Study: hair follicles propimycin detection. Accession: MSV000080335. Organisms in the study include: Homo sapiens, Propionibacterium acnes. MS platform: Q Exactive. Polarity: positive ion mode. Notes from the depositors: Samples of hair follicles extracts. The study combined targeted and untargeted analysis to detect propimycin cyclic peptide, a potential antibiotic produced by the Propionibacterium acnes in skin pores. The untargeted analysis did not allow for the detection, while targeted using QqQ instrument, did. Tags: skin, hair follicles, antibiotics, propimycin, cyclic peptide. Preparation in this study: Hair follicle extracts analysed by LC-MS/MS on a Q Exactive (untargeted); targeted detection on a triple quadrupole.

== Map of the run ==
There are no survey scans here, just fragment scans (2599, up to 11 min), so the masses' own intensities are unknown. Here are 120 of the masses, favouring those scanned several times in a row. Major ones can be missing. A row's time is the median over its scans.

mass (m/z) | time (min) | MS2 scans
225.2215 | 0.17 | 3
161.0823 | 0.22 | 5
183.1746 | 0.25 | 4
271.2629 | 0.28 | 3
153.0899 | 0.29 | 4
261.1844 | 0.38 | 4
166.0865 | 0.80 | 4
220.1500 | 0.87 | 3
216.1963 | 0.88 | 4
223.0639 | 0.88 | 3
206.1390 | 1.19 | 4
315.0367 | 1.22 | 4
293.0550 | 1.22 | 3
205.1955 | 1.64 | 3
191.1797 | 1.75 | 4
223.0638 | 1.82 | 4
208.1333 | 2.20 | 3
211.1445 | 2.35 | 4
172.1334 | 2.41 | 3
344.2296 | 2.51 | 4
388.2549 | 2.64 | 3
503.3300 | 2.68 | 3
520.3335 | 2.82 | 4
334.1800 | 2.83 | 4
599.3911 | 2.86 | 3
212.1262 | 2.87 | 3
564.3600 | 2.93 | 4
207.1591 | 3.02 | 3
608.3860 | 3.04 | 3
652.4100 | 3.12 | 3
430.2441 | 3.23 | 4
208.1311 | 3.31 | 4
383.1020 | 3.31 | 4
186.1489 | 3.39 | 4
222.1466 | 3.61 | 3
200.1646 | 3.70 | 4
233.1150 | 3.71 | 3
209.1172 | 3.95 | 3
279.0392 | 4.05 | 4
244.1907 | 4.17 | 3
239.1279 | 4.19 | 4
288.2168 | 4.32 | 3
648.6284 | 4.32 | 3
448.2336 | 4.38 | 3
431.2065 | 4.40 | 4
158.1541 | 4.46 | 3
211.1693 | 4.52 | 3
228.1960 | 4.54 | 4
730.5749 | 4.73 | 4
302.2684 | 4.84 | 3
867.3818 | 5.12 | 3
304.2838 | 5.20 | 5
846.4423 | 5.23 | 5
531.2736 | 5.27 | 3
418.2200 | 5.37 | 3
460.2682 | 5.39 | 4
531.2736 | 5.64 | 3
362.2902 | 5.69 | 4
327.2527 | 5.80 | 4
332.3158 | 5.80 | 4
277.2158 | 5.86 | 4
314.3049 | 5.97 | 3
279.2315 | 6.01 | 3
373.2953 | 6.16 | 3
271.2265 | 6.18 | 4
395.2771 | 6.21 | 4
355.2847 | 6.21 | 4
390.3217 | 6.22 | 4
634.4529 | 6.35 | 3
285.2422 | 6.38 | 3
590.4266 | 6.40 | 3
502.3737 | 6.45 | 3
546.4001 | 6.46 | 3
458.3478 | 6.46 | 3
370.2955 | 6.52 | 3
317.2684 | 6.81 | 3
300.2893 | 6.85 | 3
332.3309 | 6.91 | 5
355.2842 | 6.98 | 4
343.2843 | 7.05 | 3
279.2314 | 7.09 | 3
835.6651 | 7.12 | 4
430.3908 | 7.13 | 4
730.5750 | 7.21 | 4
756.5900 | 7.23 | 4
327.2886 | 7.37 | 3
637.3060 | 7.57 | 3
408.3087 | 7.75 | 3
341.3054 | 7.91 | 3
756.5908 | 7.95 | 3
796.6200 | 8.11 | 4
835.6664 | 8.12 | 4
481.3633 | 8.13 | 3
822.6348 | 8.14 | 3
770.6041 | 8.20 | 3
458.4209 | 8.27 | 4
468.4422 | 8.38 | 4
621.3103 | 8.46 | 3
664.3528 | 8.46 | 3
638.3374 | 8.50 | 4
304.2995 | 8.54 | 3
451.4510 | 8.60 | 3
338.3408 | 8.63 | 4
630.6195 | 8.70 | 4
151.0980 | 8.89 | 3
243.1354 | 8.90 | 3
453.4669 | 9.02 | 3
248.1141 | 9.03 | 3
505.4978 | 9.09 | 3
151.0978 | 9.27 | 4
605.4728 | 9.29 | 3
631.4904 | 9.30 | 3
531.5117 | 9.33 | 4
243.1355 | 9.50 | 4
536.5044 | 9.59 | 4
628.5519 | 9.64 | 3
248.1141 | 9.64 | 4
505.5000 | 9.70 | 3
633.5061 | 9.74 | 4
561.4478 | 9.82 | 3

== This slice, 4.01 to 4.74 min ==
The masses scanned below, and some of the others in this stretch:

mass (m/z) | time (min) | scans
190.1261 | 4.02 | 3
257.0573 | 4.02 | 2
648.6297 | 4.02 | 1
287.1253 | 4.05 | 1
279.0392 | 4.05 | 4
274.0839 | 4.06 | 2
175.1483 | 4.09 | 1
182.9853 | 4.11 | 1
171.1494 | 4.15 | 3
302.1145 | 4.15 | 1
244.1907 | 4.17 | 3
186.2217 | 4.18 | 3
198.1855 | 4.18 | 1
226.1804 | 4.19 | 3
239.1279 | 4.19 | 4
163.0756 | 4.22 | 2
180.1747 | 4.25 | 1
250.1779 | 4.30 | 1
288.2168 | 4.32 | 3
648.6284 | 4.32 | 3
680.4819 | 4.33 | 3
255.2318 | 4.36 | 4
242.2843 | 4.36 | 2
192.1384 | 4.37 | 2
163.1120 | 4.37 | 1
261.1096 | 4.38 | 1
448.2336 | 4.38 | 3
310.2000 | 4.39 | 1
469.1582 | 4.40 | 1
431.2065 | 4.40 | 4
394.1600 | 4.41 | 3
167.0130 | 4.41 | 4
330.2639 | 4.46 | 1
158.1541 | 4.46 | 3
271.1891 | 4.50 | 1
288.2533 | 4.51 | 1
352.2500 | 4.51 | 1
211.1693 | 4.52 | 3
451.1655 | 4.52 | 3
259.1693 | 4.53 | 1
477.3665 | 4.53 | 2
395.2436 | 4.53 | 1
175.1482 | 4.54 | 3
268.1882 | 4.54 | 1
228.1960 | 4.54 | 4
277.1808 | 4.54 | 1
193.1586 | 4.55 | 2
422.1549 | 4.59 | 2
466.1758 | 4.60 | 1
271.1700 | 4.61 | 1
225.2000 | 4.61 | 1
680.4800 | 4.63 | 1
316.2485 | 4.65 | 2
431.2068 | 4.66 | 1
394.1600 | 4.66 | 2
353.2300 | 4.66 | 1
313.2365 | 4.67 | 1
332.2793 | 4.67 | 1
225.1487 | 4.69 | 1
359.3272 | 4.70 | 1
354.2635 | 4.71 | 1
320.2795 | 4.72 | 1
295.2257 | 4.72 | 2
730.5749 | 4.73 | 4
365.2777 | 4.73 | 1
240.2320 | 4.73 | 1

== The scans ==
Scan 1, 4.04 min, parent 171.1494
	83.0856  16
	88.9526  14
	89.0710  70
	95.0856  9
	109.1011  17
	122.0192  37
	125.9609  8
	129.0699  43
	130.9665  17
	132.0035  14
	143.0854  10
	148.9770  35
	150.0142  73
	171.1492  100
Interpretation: Best ion formula, uncertain: C9H19N2O+. The call may need more than this one scan. Much of the strong signal is not assigned to this ion.

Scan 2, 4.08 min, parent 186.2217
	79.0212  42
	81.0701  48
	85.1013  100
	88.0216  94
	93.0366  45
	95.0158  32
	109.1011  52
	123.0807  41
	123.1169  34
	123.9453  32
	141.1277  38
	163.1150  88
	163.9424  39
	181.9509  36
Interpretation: Best ion formula, uncertain: C12H28N+. Much of the strong signal is not assigned to this ion.

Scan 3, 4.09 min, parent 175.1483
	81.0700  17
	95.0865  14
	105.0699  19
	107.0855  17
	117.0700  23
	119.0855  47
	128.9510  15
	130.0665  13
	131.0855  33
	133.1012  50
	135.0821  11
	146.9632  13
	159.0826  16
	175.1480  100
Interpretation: Losses from the precursor: C3H6 to 133.1012, C4H8 to 119.0855, C5H8 to 107.0855. By mass alone: 133.1012 C10H13+, 131.0855 C10H11+, 119.0855 C9H11+, 117.0700 C9H9+, 107.0855 C8H11+, 105.0699 C8H9+, 95.0865 C7H11+, 81.0700 C6H9+. No formula scored well. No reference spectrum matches.

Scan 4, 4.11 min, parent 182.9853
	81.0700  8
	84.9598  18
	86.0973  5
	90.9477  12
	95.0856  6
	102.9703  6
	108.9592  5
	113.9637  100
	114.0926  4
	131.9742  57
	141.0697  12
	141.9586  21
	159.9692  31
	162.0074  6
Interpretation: Reads as inorganic or metal-containing ion.

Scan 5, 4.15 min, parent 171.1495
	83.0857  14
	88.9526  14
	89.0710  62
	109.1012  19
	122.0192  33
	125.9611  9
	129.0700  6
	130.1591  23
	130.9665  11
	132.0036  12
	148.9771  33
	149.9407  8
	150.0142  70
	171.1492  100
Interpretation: Best ion formula, uncertain: C9H19N2O+. The call may need more than this one scan. Much of the strong signal is not assigned to this ion.

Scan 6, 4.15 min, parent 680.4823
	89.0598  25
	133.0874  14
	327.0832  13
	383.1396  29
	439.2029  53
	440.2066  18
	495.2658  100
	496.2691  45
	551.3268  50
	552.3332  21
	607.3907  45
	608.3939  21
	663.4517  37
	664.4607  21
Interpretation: Likely Tris(2,4-di-tert-butylphenyl)phosphate, CC(C)(C)c1ccc(OP(=O)(Oc2ccc(C(C)(C)C)cc2C(C)(C)C)Oc2ccc(C(C)(C)C)cc2C(C)(C)C)c(C(C)(C)C)c1 (C42H63O4P, [M+NH4]+).
Peak assignments: m/z 383.1396 C22H24O4P+; m/z 439.2029 C26H32O4P+; m/z 495.2658 C30H40O4P+; m/z 551.3268 C34H48O4P+; m/z 607.3907 C38H56O4P+ (C4H11N lost); m/z 663.4517 C42H64O4P+ (NH3 lost); m/z 664.4607 C42H65O4P+•
Possible structures for C42H63O4P [M+NH4]+ (probability): Tris(2,4-di-tert-butylphenyl)phosphate, CC(C)(C)c1ccc(OP(=O)(Oc2ccc(C(C)(C)C)cc2C(C)(C)C)Oc2ccc(C(C)(C)C)cc2C(C)(C)C)c(C(C)(C)C)c1: 84%; something else: 16%

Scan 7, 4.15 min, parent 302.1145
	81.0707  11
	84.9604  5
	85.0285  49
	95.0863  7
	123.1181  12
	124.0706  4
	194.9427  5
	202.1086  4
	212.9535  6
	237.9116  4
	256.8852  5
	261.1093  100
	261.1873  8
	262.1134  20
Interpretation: By mass alone: 95.0863 C7H11+, 85.0285 C4H5O2+, 81.0707 C6H9+. Ranked ion formulas (unconfirmed): C15H16N3O4+, score 0.19. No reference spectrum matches.

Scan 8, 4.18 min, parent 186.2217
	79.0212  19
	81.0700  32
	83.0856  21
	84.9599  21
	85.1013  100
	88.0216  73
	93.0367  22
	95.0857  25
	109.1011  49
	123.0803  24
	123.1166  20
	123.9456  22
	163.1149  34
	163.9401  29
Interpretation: Best ion formula, uncertain: C12H28N+. Much of the strong signal is not assigned to this ion.

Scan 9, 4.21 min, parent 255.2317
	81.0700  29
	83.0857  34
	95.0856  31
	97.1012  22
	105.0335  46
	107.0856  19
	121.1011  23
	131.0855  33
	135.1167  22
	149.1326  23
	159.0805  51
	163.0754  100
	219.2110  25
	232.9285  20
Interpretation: Ion formula C16H31O2+; adduct and structure open.

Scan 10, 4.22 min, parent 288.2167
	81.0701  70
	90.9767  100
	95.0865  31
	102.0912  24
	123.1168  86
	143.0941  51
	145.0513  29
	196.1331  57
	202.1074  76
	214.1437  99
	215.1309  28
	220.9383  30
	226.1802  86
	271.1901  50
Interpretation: Losses from the precursor: NH3 to 271.1901. By mass alone: 95.0865 C7H11+, 81.0701 C6H9+. No formula scored well. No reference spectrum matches.

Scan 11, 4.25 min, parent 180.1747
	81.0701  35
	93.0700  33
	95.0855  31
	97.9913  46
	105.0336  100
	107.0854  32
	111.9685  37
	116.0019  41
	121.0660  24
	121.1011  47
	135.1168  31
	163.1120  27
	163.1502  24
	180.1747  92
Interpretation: Ion formula C12H22N+; adduct and structure open. Possibly formed in the source.

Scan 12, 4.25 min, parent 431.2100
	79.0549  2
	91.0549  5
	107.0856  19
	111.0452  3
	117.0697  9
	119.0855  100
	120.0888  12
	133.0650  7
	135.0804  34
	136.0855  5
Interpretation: Best ion formula, uncertain: C24H31O7+.
Peak assignments: m/z 91.0549 C7H7+; m/z 107.0856 C8H11+; m/z 117.0697 C9H9+; m/z 119.0855 C9H11+; m/z 133.0650 C9H9O+; m/z 135.0804 C9H11O+

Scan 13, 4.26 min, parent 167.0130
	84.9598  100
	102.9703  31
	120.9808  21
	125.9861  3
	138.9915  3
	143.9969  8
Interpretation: Reads as inorganic or metal-containing ion.

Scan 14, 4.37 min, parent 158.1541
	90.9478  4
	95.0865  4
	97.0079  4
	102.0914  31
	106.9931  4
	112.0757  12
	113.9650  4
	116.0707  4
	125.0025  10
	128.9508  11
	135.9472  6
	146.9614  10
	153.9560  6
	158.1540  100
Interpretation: Likely formula C9H19NO ([M+H]+, ion C9H20NO+).

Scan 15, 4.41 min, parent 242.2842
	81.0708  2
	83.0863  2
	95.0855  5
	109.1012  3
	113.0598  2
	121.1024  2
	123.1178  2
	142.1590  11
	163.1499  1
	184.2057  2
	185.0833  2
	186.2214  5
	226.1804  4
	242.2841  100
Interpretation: Likely Tetrabutylammonium, CCCC[N+](CCCC)(CCCC)CCCC (C16H36N, [M]+).

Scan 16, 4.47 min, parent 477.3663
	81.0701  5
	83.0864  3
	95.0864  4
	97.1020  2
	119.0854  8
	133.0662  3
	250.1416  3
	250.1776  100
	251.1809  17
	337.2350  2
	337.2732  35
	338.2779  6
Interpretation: Tentatively 13-aminotridec-8-enoic acid, NCCCCC=CCCCCCCC(=O)O or a related isomer (C13H25NO2, [2M+Na]+). Likely class: Fatty Acyls. Another ion of the same compound would help confirm this.
Peak assignments: m/z 81.0701 C6H9+; m/z 95.0864 C7H11+; m/z 119.0854 C9H11+; m/z 250.1776 C13H25NNaO2+

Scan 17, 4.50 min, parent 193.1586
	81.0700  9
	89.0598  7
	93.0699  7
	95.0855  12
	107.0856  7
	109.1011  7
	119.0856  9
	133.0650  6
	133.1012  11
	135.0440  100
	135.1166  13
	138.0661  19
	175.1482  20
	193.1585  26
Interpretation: Ion formula C13H21O+; adduct and structure open. Possibly formed in the source. Much of the strong signal is not assigned to this ion.

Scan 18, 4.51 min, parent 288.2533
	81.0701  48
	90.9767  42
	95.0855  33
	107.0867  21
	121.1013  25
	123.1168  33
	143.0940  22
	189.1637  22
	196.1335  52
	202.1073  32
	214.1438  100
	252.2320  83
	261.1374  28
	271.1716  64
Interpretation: Best ion formula, uncertain: C16H34NO3+. A better scan would help confirm this. Much of the strong signal is not assigned to this ion.

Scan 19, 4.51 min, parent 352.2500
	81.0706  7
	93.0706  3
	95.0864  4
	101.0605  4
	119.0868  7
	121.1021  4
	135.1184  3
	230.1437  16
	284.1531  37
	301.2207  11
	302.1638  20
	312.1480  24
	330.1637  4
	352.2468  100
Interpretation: By mass alone: 101.0605 C5H9O2+, 95.0864 C7H11+, 93.0706 C7H9+, 81.0706 C6H9+. No formula scored well. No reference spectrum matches.

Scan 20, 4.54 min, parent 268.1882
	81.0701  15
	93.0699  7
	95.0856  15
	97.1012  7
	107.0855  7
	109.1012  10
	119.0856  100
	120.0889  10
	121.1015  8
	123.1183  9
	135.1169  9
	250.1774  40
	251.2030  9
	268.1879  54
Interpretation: Losses from the precursor: H2O to 250.1774. By mass alone: 97.1012 C7H13+. Ranked ion formulas (unconfirmed): C10H26N3O5+, score 0.20. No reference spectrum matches.

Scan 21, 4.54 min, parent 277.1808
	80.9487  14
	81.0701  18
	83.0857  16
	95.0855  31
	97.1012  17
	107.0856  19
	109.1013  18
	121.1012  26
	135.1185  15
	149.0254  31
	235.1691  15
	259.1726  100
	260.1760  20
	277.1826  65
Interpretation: Losses from the precursor: C2H2O to 235.1691. By mass alone: 109.1013 C8H13+, 107.0856 C8H11+, 97.1012 C7H13+, 95.0855 C7H11+, 83.0857 C6H11+, 81.0701 C6H9+. No formula scored well. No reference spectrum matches.

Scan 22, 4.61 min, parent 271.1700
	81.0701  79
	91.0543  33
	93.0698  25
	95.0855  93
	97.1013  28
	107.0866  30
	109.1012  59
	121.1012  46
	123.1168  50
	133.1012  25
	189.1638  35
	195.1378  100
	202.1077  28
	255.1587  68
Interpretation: By mass alone: 133.1012 C10H13+, 109.1012 C8H13+, 97.1013 C7H13+, 95.0855 C7H11+, 93.0698 C7H9+, 91.0543 C7H7+, 81.0701 C6H9+. No formula scored well. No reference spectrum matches.

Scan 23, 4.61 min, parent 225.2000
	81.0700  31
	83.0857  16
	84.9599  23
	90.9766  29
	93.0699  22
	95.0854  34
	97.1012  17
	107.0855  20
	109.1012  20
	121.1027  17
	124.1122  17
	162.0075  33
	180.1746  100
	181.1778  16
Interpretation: No formula scored well. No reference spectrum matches.

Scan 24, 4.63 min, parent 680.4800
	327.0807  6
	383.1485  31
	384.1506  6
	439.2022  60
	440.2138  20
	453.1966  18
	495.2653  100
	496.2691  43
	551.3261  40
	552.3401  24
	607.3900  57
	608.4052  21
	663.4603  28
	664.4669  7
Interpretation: Likely Tris(2,4-di-tert-butylphenyl)phosphate, CC(C)(C)c1ccc(OP(=O)(Oc2ccc(C(C)(C)C)cc2C(C)(C)C)Oc2ccc(C(C)(C)C)cc2C(C)(C)C)c(C(C)(C)C)c1 (C42H63O4P, [M+NH4]+).
Peak assignments: m/z 439.2022 C26H32O4P+; m/z 440.2138 C26H33O4P+•; m/z 495.2653 C30H40O4P+; m/z 551.3261 C34H48O4P+; m/z 607.3900 C38H56O4P+ (C4H11N lost)
Possible structures for C42H63O4P [M+NH4]+ (probability): Tris(2,4-di-tert-butylphenyl)phosphate, CC(C)(C)c1ccc(OP(=O)(Oc2ccc(C(C)(C)C)cc2C(C)(C)C)Oc2ccc(C(C)(C)C)cc2C(C)(C)C)c(C(C)(C)C)c1: 83%; something else: 17%

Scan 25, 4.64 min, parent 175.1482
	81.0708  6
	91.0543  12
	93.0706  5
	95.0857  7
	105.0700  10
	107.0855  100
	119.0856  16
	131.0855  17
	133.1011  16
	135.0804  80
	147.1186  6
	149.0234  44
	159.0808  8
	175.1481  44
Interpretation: Ion formula C13H19+; adduct and structure open.
Peak assignments: m/z 81.0708 C6H9+ (C7H10 lost); m/z 91.0543 C7H7+ (C6H12 lost); m/z 93.0706 C7H9+ (C6H10 lost); m/z 95.0857 C7H11+ (C6H8 lost); m/z 105.0700 C8H9+ (C5H10 lost); m/z 107.0855 C8H11+ (C5H8 lost); m/z 119.0856 C9H11+ (C4H8 lost); m/z 131.0855 C10H11+ (C3H8 lost); m/z 133.1011 C10H13+ (C3H6 lost); m/z 175.1481 C13H19+ precursor

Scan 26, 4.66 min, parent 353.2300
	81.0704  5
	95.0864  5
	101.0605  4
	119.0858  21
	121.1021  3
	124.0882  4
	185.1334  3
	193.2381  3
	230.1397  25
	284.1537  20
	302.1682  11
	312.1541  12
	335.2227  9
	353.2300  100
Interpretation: Best ion formula, uncertain: C18H34NaO5+. Another ion of the same compound would help confirm this.

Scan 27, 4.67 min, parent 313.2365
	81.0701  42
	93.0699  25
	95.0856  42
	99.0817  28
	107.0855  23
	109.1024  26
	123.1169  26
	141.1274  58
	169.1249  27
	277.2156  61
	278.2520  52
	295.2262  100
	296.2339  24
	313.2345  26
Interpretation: Losses from the precursor: H2O to 295.2262, 2 H2O to 277.2156. By mass alone: 107.0855 C8H11+, 95.0856 C7H11+, 93.0699 C7H9+, 81.0701 C6H9+. No formula scored well. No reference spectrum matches.

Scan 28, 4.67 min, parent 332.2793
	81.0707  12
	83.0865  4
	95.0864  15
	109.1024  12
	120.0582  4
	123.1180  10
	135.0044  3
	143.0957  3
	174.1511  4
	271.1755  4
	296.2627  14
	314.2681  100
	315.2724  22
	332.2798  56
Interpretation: Ion formula C18H38NO4+; adduct and structure open. Another ion of the same compound would help confirm this.
Peak assignments: m/z 81.0707 C6H9+; m/z 95.0864 C7H11+; m/z 314.2681 C18H36NO3+ (H2O lost); m/z 332.2798 C18H38NO4+ precursor

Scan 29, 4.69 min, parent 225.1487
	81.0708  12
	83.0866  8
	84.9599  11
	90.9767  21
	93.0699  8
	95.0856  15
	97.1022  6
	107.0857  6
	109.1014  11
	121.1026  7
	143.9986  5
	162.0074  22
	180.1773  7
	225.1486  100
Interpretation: Best ion formula, uncertain: C13H21O3+. The call may need more than this one scan.

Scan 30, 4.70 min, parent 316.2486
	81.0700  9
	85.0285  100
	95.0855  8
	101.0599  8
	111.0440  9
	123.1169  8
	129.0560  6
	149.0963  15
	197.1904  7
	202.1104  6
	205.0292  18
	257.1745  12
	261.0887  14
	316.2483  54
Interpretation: Ion formula C17H34NO4+; adduct and structure open.
Peak assignments: m/z 81.0700 C6H9+; m/z 85.0285 C4H5O2+; m/z 95.0855 C7H11+; m/z 101.0599 C5H9O2+; m/z 111.0440 C6H7O2+; m/z 149.0963 C10H13O+; m/z 197.1904 C13H25O+; m/z 257.1745 C14H25O4+ (C3H9N lost); m/z 316.2483 C17H34NO4+ precursor

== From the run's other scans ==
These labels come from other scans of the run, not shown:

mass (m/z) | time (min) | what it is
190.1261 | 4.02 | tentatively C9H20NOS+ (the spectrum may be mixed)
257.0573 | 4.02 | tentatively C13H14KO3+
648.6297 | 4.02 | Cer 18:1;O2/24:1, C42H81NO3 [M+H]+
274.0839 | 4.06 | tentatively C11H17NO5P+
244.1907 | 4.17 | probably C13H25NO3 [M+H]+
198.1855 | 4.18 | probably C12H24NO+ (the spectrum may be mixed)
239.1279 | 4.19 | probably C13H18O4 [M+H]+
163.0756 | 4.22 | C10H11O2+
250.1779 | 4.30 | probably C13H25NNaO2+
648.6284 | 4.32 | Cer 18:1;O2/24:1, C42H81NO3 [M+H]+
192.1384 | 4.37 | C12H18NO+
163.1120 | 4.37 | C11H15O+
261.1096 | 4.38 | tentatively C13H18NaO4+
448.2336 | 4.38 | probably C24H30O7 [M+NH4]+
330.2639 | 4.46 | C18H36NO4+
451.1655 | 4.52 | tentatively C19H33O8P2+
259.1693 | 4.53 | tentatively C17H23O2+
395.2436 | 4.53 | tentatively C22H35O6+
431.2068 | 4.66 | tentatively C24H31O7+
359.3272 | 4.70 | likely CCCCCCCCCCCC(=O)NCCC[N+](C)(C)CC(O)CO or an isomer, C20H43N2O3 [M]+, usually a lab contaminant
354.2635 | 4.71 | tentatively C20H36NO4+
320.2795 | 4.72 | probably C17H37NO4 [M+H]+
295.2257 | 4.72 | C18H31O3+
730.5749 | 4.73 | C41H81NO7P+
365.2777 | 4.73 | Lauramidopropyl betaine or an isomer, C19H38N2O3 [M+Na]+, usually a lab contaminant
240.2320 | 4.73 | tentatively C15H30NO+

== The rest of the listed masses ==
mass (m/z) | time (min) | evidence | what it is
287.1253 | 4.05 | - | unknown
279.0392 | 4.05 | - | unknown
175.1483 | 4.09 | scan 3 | unknown
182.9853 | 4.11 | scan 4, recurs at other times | probably an inorganic or metal-containing ion (perhaps background, or a peak's tail)
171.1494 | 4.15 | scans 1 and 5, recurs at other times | tentatively C9H19N2O+ (the spectrum may be mixed) (perhaps background, or a peak's tail)
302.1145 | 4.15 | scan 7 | unknown
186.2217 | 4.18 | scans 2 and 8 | tentatively C12H28N+ (the spectrum may be mixed)
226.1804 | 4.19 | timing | probably [M+H-H2O]+ of the molecule that gives 244.1907 (C13H25NO3)
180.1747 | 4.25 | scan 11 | probably C12H22N+
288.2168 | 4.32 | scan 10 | unknown
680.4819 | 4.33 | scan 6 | likely Tris(2,4-di-tert-butylphenyl)phosphate, C42H63O4P [M+NH4]+, usually a lab contaminant
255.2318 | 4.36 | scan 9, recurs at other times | probably C16H31O2+ (perhaps background, or a peak's tail)
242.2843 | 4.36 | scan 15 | likely Tetrabutylammonium, C16H36N [M]+, usually a lab contaminant
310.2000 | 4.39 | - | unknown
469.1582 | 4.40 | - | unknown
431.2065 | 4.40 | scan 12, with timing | probably [M+H]+ of the molecule that gives 448.2336 (C24H30O7)
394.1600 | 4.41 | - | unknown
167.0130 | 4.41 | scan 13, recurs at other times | probably an inorganic or metal-containing ion (perhaps background, or a peak's tail)
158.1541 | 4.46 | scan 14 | probably C9H19NO [M+H]+
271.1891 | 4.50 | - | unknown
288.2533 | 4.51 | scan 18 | tentatively C16H34NO3+ (the spectrum may be mixed)
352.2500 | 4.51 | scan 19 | unknown
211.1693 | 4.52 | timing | probably [M+H-NH3]+ of the molecule that gives 477.3665 (tentatively 13-aminotridec-8-enoic acid or an isomer)
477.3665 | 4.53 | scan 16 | tentatively 13-aminotridec-8-enoic acid or an isomer, C13H25NO2 [2M+Na]+
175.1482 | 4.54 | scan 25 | C13H19+
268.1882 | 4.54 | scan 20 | unknown
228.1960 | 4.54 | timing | probably [M+H]+ of the molecule that gives 477.3665 (tentatively 13-aminotridec-8-enoic acid or an isomer)
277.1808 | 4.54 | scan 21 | unknown
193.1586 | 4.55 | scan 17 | probably C13H21O+ (the spectrum may be mixed)
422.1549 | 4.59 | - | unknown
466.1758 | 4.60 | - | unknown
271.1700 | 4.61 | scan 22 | unknown
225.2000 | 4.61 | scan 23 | unknown
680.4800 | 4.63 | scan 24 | likely Tris(2,4-di-tert-butylphenyl)phosphate, C42H63O4P [M+NH4]+, usually a lab contaminant
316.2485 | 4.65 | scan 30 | C17H34NO4+
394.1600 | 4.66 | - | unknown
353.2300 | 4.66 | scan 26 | tentatively C18H34NaO5+
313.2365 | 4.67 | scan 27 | unknown
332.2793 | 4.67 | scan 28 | probably C18H38NO4+
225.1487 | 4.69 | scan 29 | tentatively C13H21O3+

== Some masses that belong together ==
- At 4.17 min, 2 masses probably come from one molecule, C13H25NO3: 244.1907 [M+H]+ and 226.1804 [M+H-H2O]+.
- At 4.38 min, 2 masses probably come from one molecule, C24H30O7: 448.2336 [M+NH4]+ and 431.2065 [M+H]+.
- At 4.53 min, 3 masses probably come from one molecule, tentatively 13-aminotridec-8-enoic acid or an isomer (C13H25NO2): 477.3665 [2M+Na]+, 228.1960 [M+H]+ and 211.1693 [M+H-NH3]+.